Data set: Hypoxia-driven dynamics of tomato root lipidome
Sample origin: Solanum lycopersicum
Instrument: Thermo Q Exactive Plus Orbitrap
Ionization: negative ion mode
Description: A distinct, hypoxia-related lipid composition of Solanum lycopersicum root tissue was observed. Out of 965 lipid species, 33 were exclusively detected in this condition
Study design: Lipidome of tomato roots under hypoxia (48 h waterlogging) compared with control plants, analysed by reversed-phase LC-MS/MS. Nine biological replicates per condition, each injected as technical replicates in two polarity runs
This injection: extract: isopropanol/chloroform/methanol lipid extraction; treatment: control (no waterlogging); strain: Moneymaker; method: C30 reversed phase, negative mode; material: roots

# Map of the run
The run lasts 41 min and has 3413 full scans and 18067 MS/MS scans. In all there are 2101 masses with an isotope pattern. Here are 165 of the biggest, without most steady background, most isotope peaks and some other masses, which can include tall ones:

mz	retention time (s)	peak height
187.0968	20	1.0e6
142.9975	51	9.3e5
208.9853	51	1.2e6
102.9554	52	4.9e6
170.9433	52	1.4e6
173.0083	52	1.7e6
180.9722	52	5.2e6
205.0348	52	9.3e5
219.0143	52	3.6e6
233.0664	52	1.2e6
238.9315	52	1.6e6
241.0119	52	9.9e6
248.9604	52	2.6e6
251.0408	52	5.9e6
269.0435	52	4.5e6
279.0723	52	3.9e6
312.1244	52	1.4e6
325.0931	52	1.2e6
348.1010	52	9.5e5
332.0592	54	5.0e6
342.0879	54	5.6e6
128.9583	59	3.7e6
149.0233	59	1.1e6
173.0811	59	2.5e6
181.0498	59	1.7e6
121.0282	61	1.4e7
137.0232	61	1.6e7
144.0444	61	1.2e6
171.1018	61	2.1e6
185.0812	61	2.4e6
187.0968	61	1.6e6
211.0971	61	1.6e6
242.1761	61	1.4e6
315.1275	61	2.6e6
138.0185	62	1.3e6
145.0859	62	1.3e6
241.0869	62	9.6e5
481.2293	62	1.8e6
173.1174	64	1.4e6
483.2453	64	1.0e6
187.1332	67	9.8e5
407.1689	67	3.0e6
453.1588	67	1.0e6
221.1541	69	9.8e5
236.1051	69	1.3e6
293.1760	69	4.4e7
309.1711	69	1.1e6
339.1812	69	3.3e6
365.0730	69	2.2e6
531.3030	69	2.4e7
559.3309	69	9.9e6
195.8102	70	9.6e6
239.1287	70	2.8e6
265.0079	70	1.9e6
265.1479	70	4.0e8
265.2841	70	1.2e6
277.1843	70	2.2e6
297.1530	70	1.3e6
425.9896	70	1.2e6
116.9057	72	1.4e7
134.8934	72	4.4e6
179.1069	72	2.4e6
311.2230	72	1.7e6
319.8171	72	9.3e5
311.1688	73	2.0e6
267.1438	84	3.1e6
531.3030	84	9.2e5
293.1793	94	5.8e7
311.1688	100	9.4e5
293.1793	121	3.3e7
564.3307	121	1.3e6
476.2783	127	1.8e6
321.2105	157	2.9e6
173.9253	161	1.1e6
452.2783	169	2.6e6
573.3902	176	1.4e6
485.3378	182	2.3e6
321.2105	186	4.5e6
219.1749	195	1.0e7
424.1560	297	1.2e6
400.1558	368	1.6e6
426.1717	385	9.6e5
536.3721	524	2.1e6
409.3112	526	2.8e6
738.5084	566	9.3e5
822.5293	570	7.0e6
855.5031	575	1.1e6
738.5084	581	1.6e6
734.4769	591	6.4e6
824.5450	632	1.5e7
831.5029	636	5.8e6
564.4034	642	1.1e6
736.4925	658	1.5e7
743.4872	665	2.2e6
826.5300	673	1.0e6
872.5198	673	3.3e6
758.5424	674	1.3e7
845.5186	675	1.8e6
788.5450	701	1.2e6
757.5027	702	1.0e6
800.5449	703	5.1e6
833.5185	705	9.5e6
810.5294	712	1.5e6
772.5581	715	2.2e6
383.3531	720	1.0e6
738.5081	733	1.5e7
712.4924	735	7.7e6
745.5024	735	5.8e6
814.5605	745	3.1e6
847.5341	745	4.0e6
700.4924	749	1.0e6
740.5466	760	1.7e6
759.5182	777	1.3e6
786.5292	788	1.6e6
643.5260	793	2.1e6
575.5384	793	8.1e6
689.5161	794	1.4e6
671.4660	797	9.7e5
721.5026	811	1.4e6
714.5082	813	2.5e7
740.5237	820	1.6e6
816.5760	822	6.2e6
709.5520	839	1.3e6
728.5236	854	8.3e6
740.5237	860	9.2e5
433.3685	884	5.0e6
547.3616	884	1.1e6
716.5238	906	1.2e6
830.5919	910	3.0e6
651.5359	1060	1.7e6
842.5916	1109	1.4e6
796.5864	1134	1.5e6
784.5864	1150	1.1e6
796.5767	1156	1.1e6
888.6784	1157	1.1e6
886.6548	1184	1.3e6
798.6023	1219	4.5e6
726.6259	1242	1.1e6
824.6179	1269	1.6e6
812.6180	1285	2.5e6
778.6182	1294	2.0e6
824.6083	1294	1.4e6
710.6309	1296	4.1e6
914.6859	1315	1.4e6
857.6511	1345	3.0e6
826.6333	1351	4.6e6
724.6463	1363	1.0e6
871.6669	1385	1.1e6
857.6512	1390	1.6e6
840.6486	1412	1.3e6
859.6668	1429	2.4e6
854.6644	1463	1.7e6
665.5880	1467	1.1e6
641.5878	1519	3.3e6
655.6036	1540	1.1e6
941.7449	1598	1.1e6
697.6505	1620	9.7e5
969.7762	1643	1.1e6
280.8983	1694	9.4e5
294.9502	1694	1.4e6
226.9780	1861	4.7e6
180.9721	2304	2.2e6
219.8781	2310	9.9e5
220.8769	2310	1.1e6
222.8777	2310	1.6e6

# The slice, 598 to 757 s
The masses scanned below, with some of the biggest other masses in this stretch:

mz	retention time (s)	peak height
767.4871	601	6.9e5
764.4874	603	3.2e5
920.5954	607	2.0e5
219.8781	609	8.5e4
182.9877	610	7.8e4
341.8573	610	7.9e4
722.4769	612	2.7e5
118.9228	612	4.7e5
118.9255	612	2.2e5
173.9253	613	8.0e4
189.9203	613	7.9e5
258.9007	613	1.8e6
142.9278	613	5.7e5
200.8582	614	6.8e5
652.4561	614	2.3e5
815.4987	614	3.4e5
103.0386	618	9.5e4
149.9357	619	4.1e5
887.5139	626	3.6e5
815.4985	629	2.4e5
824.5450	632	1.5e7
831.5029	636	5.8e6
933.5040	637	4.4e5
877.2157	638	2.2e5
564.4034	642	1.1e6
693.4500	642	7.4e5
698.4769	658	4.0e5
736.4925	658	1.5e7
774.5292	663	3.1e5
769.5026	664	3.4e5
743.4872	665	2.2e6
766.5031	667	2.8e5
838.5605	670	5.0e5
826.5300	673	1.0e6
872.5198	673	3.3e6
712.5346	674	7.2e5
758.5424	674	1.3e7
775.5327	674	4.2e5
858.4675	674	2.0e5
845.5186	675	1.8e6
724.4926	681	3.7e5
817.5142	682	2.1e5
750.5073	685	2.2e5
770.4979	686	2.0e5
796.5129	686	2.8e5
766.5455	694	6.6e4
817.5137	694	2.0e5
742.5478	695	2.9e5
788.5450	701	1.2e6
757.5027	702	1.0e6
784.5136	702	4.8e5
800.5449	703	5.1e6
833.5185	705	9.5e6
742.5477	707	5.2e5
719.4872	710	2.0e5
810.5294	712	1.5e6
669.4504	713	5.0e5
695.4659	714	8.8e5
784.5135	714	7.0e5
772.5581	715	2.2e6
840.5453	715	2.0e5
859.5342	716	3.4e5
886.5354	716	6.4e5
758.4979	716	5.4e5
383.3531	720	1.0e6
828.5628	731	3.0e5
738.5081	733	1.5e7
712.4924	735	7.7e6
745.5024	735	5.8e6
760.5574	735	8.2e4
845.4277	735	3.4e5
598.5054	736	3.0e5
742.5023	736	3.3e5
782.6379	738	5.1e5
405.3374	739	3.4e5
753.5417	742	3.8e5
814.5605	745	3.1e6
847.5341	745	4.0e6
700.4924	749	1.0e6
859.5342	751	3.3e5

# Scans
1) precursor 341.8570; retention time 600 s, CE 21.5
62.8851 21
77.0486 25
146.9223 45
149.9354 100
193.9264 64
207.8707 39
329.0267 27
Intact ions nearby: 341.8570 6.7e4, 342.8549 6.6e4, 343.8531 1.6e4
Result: Likely inorganic or metal-containing ion. Estimated probability 0.80.

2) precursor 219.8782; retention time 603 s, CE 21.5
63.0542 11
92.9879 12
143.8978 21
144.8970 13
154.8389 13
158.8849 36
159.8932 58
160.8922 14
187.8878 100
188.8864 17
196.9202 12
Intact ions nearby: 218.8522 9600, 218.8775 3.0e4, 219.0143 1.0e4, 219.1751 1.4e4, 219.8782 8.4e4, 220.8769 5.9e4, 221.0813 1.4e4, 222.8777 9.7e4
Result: Likely inorganic or metal-containing ion. Estimated probability 0.80.

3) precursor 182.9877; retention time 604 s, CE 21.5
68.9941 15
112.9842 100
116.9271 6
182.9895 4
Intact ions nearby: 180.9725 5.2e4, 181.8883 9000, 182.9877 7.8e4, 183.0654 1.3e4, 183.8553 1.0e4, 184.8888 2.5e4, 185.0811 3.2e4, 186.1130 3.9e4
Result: Likely inorganic or metal-containing ion. Estimated probability 0.80.

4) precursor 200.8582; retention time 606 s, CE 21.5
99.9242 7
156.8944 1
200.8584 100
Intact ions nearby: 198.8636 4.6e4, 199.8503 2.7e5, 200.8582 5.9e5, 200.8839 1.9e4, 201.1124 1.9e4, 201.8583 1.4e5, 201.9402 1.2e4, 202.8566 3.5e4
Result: Likely inorganic or metal-containing ion. A better scan would help confirm this. Estimated probability 0.78.

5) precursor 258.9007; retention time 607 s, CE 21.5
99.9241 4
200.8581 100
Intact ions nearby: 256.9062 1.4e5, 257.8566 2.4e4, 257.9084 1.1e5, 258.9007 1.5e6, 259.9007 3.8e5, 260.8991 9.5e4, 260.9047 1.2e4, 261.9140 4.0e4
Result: Likely inorganic or metal-containing ion. A better scan would help confirm this. Estimated probability 0.78.

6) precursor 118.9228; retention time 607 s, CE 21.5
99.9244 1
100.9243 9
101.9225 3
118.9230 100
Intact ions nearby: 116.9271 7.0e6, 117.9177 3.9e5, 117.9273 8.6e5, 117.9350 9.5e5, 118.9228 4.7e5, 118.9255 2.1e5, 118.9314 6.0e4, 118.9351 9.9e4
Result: Likely inorganic or metal-containing ion. Estimated probability 0.80.

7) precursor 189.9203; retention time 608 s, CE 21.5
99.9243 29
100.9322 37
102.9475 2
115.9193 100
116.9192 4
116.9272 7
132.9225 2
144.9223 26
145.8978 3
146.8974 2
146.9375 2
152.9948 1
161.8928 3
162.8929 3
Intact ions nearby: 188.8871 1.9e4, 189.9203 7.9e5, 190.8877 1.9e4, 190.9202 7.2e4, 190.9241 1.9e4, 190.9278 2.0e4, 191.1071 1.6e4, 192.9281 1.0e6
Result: Likely inorganic or metal-containing ion. Estimated probability 0.80.

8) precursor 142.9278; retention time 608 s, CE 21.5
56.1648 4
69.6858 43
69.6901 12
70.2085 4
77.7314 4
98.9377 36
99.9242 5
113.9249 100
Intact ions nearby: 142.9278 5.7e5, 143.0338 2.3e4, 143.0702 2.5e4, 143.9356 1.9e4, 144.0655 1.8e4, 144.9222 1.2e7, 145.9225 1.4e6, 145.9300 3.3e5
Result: Likely inorganic or metal-containing ion. Estimated probability 0.80.

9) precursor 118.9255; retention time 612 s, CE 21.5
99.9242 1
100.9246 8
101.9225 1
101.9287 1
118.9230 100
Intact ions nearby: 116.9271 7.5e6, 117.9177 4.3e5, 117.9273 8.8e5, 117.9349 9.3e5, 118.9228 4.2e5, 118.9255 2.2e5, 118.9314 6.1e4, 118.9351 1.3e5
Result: Likely inorganic or metal-containing ion. Estimated probability 0.80. The spectrum may be mixed.

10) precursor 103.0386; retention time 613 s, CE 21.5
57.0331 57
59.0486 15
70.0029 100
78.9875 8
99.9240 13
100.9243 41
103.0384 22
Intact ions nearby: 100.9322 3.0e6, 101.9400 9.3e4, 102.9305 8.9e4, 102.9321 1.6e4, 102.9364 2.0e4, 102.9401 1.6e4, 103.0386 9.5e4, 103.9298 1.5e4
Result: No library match. No formula scored well. Neutral losses: CH2O2 to 57.0331. The spectrum may be mixed.

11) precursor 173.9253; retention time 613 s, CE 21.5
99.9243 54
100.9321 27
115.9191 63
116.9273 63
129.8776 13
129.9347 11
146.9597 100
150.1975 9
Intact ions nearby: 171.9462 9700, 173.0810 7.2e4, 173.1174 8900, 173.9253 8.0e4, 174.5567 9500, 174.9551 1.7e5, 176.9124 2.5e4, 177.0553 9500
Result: Likely inorganic or metal-containing ion. Estimated probability 0.80.

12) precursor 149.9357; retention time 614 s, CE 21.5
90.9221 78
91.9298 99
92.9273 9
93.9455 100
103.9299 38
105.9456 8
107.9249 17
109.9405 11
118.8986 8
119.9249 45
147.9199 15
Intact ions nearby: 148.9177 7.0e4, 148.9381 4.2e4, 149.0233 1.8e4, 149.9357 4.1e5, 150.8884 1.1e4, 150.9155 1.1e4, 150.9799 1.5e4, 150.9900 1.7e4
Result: Likely inorganic or metal-containing ion. Estimated probability 0.80.

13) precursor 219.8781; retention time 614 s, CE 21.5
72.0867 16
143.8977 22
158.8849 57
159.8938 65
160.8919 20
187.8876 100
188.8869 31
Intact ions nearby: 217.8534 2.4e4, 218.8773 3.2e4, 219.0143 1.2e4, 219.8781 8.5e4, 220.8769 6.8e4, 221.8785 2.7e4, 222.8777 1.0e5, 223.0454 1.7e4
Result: Likely inorganic or metal-containing ion. Estimated probability 0.80.

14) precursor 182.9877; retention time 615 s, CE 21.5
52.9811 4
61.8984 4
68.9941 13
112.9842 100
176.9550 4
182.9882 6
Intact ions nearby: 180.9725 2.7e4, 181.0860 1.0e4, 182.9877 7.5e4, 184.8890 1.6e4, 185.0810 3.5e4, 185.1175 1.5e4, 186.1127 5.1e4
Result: Likely inorganic or metal-containing ion. A better scan would help confirm this. Estimated probability 0.78.

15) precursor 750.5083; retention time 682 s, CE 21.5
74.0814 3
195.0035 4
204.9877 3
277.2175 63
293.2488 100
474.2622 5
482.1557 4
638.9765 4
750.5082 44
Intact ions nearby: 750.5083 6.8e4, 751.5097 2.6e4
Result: Ion C42H73NO8P-, likely [M-H]- of C42H74NO8P; structure open. Estimated probability 0.98.
Assigned peaks: 277.2175 C18H29O2-; 293.2488 C19H33O2-; 474.2622 C23H41NO7P-; 750.5082 precursor

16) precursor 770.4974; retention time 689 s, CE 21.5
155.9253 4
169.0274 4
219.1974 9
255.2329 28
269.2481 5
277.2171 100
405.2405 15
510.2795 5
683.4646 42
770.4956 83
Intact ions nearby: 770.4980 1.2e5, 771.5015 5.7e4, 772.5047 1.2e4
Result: Lipid: PS 17:0_18:3 (C41H74NO10P, [M-H]-).
Assigned peaks: 219.1974 C12H27O3-; 255.2329 C16H31O2-; 269.2481 C17H33O2-; 277.2171 C18H29O2-; 405.2405 C20H38O6P-; 683.4646 C38H68O8P-; 770.4956 precursor

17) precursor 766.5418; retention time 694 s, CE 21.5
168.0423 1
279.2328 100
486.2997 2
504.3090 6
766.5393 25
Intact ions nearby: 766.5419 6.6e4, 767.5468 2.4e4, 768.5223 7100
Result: Ion C43H77NO8P-, likely [M-H]- of C43H78NO8P; structure open. Estimated probability 0.99. Likely class: Glycerophospholipids.
Structure candidates, most likely first: CCCCCC=CCC=CCCCCCCCC(=O)OCC(COP(=O)(O)OCCN(C)C)OC(=O)CCCCCCCC=CCC=CCCCCC as [M-H]- (20%); CCCCCC=CCC=CCCCCCCCC(=O)OCC(OC(=O)CCCCCCCC=CCC=CCCCCC)OP(=O)(O)OCC[N+](C)(C)C as [M-H]- (4%); other (76%)
Assigned peaks: 279.2328 C18H31O2-; 504.3090 C25H47NO7P-; 766.5393 precursor

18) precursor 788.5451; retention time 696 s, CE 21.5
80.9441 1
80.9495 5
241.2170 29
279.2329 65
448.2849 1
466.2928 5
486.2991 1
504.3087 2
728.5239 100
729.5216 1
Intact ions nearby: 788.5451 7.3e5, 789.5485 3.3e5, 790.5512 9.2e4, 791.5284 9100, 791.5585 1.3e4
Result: PC 15:0_18:2, C41H78NO8P, [M+HCOO]-; phosphatidylcholine by its class-specific fragments.
Assigned peaks: 241.2170 C15H29O2-; 279.2329 C18H31O2-; 466.2928 C22H45NO7P-; 728.5239 C40H75NO8P-

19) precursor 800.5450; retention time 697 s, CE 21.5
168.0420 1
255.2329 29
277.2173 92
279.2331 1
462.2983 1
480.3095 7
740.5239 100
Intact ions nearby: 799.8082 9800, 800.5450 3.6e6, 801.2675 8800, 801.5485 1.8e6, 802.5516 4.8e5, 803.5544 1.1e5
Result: Lipid: PC 16:0_18:3 (C42H78NO8P, [M+HCOO]-).
Assigned peaks: 255.2329 C16H31O2-; 277.2173 C18H29O2-; 480.3095 C23H47NO7P-; 740.5239 C41H75NO8P-

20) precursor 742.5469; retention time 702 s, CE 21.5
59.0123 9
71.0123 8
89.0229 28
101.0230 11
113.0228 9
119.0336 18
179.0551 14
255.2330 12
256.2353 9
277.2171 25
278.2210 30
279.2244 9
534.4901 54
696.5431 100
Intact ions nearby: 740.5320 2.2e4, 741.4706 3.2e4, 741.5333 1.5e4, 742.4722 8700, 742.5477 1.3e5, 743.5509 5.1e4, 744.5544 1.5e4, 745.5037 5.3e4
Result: Composition C41H76NO10-; not identified further. Estimated probability 0.98. Likely class: Sphingolipids.
Assigned peaks: 179.0551 C6H11O6-; 255.2330 C16H31O2-; 277.2171 C18H29O2-; 534.4901 C34H64NO3-; 696.5431 C40H74NO8-

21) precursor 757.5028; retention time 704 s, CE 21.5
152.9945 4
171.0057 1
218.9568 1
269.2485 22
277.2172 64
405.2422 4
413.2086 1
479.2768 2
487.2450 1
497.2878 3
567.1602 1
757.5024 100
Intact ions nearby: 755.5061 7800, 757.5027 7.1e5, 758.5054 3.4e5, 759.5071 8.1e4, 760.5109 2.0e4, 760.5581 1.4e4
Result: [M-H]- of PG 17:0_18:3, C41H75O10P (rule-based lipid annotation).
Assigned peaks: 269.2485 C17H33O2-; 277.2172 C18H29O2-; 405.2422 C27H33O3-; 497.2878 C23H46O9P-; 757.5024 precursor

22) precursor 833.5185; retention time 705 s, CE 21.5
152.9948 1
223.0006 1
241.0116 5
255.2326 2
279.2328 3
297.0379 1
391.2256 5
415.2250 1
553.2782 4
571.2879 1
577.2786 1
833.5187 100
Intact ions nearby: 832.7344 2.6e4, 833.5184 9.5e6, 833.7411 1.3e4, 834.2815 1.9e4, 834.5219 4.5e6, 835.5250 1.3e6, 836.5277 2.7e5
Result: Fragments are those of a phosphatidylinositol. Mass fits PI 16:0_18:2, C43H79O13P, as [M-H]-.
Assigned peaks: 152.9948 C3H6O5P-; 223.0006 C6H8O7P-; 241.0116 C6H10O8P-; 255.2326 C16H31O2-; 279.2328 C18H31O2-; 297.0379 C9H14O9P-; 391.2256 C19H36O6P-; 415.2250 C21H36O6P-; 553.2782 C25H46O11P-; 571.2879 C25H48O12P-; 577.2786 C27H46O11P-; 833.5187 precursor

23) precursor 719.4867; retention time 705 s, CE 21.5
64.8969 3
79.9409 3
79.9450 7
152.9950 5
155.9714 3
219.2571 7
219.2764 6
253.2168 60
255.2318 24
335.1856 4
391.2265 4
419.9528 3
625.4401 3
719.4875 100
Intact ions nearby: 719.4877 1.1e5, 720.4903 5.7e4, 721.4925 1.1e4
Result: Level 3: PG 16:0_16:1 | C38H73O10P | [M-H]-.
Assigned peaks: 152.9950 C3H6O5P-; 253.2168 C16H29O2-; 255.2318 C16H31O2-; 335.1856 C19H27O5-; 391.2265 C26H31O3-; 719.4875 precursor

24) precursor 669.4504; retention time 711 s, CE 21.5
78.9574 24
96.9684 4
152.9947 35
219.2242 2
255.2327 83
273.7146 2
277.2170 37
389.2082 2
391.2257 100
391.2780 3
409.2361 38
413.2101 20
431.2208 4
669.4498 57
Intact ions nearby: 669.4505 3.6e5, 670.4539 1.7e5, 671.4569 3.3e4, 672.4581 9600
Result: phosphatidic acid; PA 16:0_18:3; C37H67O8P; [M-H]-. Double-bond positions are not determined.
Assigned peaks: 255.2327 C16H31O2-; 277.2170 C18H29O2-; 391.2257 C19H36O6P-; 409.2361 C19H38O7P-; 413.2101 C21H34O6P-; 669.4498 precursor

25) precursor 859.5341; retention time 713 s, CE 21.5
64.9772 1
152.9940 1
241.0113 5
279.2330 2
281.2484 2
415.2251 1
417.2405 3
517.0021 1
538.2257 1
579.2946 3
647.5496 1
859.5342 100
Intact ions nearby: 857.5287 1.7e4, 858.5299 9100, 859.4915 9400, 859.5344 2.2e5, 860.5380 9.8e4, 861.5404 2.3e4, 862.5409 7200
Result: PI 18:1_18:2, C45H81O13P, [M-H]-; phosphatidylinositol by its class-specific fragments.
Assigned peaks: 241.0113 C6H10O8P-; 279.2330 C18H31O2-; 281.2484 C18H33O2-; 415.2251 C21H36O6P-; 417.2405 C21H38O6P-; 579.2946 C27H48O11P-; 859.5342 precursor

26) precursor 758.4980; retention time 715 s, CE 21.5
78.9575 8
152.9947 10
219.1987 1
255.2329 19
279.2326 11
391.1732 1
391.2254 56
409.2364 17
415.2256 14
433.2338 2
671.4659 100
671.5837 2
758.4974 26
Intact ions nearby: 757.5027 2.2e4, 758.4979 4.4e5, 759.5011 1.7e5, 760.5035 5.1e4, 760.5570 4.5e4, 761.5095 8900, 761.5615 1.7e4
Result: Composition C40H73NO10P-; not identified further. Estimated probability 1.00. Likely class: Glycerophospholipids.
Assigned peaks: 255.2329 C16H31O2-; 279.2326 C18H31O2-; 391.2254 C19H36O6P-; 409.2364 C19H38O7P-; 415.2256 C21H36O6P-; 671.4659 C37H68O8P-; 758.4974 precursor

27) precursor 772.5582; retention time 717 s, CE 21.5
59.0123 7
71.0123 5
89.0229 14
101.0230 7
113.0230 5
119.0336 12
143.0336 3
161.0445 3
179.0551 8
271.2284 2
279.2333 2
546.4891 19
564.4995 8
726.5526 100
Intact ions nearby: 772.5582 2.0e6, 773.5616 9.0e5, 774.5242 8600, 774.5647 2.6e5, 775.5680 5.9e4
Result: Composition C42H78NO11-; not identified further. Estimated probability 0.98. Likely class: Sphingolipids.
Assigned peaks: 179.0551 C6H11O6-; 546.4891 C35H64NO3-; 564.4995 C35H66NO4-; 726.5526 C41H76NO9-

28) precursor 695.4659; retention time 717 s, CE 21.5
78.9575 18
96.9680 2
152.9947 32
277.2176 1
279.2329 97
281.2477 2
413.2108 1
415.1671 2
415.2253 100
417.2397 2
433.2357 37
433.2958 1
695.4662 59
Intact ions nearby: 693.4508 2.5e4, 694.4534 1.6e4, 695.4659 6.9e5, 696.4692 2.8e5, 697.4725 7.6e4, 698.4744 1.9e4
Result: Fragments are those of a phosphatidic acid. Mass fits PA 18:2_18:2, C39H69O8P, as [M-H]-. Double-bond positions are not determined.
Assigned peaks: 279.2329 C18H31O2-; 415.2253 C21H36O6P-; 433.2357 C21H38O7P-; 695.4662 precursor

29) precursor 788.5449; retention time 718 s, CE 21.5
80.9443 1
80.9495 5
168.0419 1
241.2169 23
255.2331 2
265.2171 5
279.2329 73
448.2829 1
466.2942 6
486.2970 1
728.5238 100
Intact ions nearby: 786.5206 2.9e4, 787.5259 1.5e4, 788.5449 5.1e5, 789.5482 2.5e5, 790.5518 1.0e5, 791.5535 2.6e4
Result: Lipid: PC 15:0_18:2 (C41H78NO8P, [M+HCOO]-).
Assigned peaks: 241.2169 C15H29O2-; 265.2171 C17H29O2-; 279.2329 C18H31O2-; 466.2942 C22H45NO7P-; 728.5238 C40H75NO8P-

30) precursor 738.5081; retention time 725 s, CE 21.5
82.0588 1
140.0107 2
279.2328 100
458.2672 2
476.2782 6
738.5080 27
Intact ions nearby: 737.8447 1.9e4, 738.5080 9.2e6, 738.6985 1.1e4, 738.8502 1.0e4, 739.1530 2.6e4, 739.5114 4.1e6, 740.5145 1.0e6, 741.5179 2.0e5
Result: The fragments point to phosphatidylethanolamine: PE 18:2_18:2, C41H74NO8P, [M-H]-.
Assigned peaks: 279.2328 C18H31O2-; 476.2782 C23H43NO7P-; 738.5080 precursor

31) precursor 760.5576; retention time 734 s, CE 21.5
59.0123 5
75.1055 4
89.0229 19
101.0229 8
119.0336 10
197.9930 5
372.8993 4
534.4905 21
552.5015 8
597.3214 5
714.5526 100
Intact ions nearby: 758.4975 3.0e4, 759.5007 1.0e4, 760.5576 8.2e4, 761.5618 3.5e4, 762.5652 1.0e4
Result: Composition C41H78NO11-; not identified further. Estimated probability 1.00. Likely class: Sphingolipids.
Assigned peaks: 714.5526 C40H76NO9-

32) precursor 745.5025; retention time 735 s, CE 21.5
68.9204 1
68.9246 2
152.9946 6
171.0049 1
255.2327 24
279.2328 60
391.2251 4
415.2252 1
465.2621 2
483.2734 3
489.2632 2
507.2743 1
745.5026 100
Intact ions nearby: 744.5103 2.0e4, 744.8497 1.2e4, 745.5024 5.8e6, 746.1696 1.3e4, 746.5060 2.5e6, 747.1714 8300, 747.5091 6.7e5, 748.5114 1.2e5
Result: phosphatidylglycerol (or its isomer BMP); PG 16:0_18:2; C40H75O10P; [M-H]-.
Assigned peaks: 255.2327 C16H31O2-; 279.2328 C18H31O2-; 391.2251 C19H36O6P-; 483.2734 C22H44O9P-; 745.5026 precursor

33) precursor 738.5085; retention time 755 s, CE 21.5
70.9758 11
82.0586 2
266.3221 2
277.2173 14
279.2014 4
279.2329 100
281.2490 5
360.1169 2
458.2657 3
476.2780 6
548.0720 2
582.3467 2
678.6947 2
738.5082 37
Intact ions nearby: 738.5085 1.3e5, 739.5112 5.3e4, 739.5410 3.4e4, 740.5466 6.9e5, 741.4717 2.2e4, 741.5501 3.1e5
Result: Ion C41H73NO8P-, likely [M-H]- of C41H74NO8P; structure open. Estimated probability 0.96.
Assigned peaks: 277.2173 C18H29O2-; 279.2329 C18H31O2-; 281.2490 C18H33O2-; 476.2780 C23H43NO7P-; 738.5082 precursor

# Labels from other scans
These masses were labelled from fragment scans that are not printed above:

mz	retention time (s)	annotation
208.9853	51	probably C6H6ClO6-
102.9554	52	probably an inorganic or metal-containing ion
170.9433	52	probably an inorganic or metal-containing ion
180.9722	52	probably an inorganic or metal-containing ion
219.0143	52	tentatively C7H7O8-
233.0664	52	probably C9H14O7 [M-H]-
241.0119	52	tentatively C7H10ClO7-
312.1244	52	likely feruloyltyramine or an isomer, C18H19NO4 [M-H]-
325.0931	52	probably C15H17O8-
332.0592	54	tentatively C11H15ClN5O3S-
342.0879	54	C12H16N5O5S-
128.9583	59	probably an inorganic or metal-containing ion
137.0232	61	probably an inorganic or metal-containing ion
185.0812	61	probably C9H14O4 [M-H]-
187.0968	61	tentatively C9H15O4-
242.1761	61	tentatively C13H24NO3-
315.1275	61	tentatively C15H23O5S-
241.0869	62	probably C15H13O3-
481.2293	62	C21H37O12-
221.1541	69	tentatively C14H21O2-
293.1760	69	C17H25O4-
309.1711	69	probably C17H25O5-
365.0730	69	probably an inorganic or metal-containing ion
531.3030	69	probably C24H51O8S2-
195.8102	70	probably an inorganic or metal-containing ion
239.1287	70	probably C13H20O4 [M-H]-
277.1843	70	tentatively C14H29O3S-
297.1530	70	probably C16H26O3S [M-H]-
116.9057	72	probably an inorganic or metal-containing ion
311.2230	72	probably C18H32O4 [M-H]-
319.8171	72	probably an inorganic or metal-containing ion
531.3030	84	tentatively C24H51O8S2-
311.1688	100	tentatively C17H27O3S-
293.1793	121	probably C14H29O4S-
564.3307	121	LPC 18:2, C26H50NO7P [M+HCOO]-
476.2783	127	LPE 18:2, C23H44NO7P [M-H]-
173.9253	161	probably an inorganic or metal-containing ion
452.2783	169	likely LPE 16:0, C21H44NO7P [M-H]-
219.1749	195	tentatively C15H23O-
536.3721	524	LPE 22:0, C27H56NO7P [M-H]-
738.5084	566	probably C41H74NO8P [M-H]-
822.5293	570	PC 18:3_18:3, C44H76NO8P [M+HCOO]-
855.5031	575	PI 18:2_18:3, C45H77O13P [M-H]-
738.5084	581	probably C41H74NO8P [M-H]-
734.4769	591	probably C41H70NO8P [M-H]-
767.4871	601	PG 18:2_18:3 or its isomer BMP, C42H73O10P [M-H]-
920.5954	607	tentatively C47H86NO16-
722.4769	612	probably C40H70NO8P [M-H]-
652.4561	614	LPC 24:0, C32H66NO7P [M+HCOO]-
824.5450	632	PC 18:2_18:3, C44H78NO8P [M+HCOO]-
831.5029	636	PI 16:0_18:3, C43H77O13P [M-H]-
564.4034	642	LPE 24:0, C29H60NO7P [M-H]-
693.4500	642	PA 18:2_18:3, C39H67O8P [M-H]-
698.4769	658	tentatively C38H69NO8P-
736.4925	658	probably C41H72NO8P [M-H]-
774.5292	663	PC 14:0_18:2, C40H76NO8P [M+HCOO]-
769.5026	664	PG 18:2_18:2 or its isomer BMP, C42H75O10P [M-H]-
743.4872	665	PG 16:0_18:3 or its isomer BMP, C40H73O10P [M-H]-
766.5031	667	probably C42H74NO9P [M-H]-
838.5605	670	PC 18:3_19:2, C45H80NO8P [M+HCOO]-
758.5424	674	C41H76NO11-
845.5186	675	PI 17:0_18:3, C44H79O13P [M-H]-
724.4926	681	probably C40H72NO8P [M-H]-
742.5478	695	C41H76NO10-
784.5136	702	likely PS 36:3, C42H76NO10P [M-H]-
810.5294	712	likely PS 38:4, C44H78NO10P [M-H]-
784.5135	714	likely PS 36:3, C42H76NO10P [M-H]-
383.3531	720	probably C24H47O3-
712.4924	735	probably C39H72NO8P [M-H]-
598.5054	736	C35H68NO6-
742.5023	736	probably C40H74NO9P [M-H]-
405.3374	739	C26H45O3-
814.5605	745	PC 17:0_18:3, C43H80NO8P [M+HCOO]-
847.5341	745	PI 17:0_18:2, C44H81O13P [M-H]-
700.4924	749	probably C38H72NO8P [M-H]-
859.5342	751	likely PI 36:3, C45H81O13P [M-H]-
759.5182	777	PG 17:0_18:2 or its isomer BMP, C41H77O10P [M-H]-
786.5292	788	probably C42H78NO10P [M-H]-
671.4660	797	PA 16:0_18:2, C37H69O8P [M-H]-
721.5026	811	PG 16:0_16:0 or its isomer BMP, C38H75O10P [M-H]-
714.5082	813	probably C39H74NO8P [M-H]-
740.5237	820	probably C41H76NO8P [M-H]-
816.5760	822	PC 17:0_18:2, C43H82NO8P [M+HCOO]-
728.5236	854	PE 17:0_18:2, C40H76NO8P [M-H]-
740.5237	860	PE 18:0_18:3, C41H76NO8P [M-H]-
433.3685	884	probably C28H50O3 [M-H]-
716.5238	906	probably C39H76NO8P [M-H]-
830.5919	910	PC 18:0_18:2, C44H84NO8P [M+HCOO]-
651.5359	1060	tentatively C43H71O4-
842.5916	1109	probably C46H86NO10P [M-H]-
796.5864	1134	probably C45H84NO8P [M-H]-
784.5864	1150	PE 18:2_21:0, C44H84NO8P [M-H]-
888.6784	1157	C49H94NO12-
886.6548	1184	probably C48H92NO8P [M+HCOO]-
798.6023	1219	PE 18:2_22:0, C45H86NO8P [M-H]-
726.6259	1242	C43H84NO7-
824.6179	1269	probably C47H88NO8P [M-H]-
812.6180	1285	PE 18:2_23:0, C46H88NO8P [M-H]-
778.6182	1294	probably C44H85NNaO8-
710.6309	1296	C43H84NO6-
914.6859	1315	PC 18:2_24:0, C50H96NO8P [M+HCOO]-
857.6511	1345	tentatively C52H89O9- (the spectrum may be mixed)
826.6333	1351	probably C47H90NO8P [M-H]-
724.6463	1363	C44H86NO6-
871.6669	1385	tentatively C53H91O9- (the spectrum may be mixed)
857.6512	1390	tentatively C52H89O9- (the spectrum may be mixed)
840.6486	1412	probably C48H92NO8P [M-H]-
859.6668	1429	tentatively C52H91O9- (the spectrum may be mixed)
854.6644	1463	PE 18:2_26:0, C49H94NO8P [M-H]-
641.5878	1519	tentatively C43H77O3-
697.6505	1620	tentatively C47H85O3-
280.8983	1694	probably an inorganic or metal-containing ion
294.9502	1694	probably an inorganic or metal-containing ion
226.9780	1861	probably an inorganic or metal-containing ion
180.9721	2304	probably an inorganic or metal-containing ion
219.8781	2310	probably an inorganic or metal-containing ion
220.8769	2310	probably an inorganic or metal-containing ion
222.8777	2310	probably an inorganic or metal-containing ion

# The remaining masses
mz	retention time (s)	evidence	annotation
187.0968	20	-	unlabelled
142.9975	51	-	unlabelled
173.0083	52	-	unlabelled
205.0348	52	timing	probably [M-H]- of the molecule that gives 241.0119 (tentatively C7H10O7)
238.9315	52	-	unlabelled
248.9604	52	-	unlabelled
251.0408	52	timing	probably [M+HCOO]- of the molecule that gives 241.0119 (tentatively C7H10O7)
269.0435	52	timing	probably [M+Cl]- of the molecule that gives 233.0664 (C9H14O7)
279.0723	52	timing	probably [M+HCOO]- of the molecule that gives 233.0664 (C9H14O7)
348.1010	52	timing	probably [M+Cl]- of the molecule that gives 312.1244 (likely feruloyltyramine or an isomer)
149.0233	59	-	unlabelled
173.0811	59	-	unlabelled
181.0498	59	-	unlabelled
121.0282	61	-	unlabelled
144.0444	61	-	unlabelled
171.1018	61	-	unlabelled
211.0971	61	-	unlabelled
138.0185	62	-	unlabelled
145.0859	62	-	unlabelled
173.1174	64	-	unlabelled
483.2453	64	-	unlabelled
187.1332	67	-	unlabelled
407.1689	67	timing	probably [M+CF3COO]- of the molecule that gives 293.1760 (C17H26O4)
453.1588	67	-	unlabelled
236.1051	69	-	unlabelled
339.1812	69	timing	probably [M+HCOO]- of the molecule that gives 293.1760 (C17H26O4)
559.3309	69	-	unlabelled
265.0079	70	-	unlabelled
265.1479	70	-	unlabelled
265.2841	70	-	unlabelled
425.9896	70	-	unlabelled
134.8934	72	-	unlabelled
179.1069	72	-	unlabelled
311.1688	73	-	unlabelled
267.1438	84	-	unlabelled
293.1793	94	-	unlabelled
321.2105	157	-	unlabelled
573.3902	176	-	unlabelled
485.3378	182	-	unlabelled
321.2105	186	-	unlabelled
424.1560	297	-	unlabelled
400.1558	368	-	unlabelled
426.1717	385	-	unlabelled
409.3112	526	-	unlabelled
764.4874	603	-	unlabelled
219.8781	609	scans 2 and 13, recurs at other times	probably an inorganic or metal-containing ion (perhaps background, or a peak's tail)
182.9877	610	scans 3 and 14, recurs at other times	probably an inorganic or metal-containing ion (perhaps background, or a peak's tail)
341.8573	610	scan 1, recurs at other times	probably an inorganic or metal-containing ion (perhaps background, or a peak's tail)
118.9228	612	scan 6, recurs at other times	probably an inorganic or metal-containing ion (perhaps background, or a peak's tail)
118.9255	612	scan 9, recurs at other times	probably an inorganic or metal-containing ion (perhaps background, or a peak's tail)
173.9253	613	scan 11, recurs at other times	probably an inorganic or metal-containing ion (perhaps background, or a peak's tail)
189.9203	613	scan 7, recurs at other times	probably an inorganic or metal-containing ion (perhaps background, or a peak's tail)
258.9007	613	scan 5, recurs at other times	probably an inorganic or metal-containing ion (perhaps background, or a peak's tail)
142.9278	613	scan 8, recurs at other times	probably an inorganic or metal-containing ion (perhaps background, or a peak's tail)
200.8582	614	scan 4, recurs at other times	probably an inorganic or metal-containing ion (perhaps background, or a peak's tail)
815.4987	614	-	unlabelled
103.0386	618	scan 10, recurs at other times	unlabelled (perhaps background, or a peak's tail)
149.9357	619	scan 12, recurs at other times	probably an inorganic or metal-containing ion (perhaps background, or a peak's tail)
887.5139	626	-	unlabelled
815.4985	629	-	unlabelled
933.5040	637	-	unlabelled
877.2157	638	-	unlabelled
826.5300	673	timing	probably [M+HCOO+HCOONa]- of the molecule that gives 758.5424 (C40H75NO9)
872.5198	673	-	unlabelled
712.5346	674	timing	probably [M-H]- of the molecule that gives 758.5424 (C40H75NO9)
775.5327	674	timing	probably [M+NO3]- of the molecule that gives 758.5424 (C40H75NO9)
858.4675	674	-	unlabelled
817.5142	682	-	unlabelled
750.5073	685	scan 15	probably C42H74NO8P [M-H]-
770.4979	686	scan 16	PS 17:0_18:3, C41H74NO10P [M-H]-
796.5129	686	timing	probably [M+HCOO]- of the molecule that gives 750.5073 (C42H74NO8P)
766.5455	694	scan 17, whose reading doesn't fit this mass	unlabelled
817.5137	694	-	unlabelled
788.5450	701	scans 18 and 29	PC 15:0_18:2, C41H78NO8P [M+HCOO]-
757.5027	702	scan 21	PG 17:0_18:3 or its isomer BMP, C41H75O10P [M-H]-
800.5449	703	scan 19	PC 16:0_18:3, C42H78NO8P [M+HCOO]-
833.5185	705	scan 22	PI 16:0_18:2, C43H79O13P [M-H]-
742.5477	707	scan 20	C41H76NO10-
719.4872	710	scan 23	PG 16:0_16:1 or its isomer BMP, C38H73O10P [M-H]-
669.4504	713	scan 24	PA 16:0_18:3, C37H67O8P [M-H]-
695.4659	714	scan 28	PA 18:2_18:2, C39H69O8P [M-H]-
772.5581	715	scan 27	C42H78NO11-
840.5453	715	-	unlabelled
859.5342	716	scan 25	PI 18:1_18:2, C45H81O13P [M-H]-
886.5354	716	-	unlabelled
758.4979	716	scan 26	C40H73NO10P-
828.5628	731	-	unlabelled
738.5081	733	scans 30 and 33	PE 18:2_18:2, C41H74NO8P [M-H]-
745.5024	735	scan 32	PG 16:0_18:2 or its isomer BMP, C40H75O10P [M-H]-
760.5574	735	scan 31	C41H78NO11-
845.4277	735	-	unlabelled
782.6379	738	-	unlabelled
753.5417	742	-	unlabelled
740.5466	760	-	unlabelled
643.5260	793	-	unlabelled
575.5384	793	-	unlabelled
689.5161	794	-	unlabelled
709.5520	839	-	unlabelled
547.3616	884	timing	probably [M+CF3COO]- of the molecule that gives 433.3685 (C28H50O3)
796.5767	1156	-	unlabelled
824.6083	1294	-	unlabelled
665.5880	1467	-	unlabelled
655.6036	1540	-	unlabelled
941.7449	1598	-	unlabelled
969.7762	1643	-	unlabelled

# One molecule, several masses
- At 52 s, 2 masses probably come from one molecule, likely feruloyltyramine or an isomer (C18H19NO4): 312.1244 [M-H]- and 348.1010 [M+Cl]-.
- At 52 s, 3 masses probably come from one molecule, C9H14O7: 233.0664 [M-H]-, 279.0723 [M+HCOO]- and 269.0435 [M+Cl]-.
- At 52 s, 3 masses probably come from one molecule, C7H10O7: 241.0119 [M+Cl]-, 205.0348 [M-H]- and 251.0408 [M+HCOO]-.
- At 69 s, 3 masses probably come from one molecule, C17H26O4: 293.1760 [M-H]-, 339.1812 [M+HCOO]- and 407.1689 [M+CF3COO]-.
- At 674 s, 4 masses probably come from one molecule, C40H75NO9: 758.5424 [M+HCOO]-, 712.5346 [M-H]-, 775.5327 [M+NO3]- and 826.5300 [M+HCOO+HCOONa]-.
- At 685 s, 2 masses probably come from one molecule, C42H74NO8P: 750.5073 [M-H]- and 796.5129 [M+HCOO]-.
- At 884 s, 2 masses probably come from one molecule, C28H50O3: 433.3685 [M-H]- and 547.3616 [M+CF3COO]-.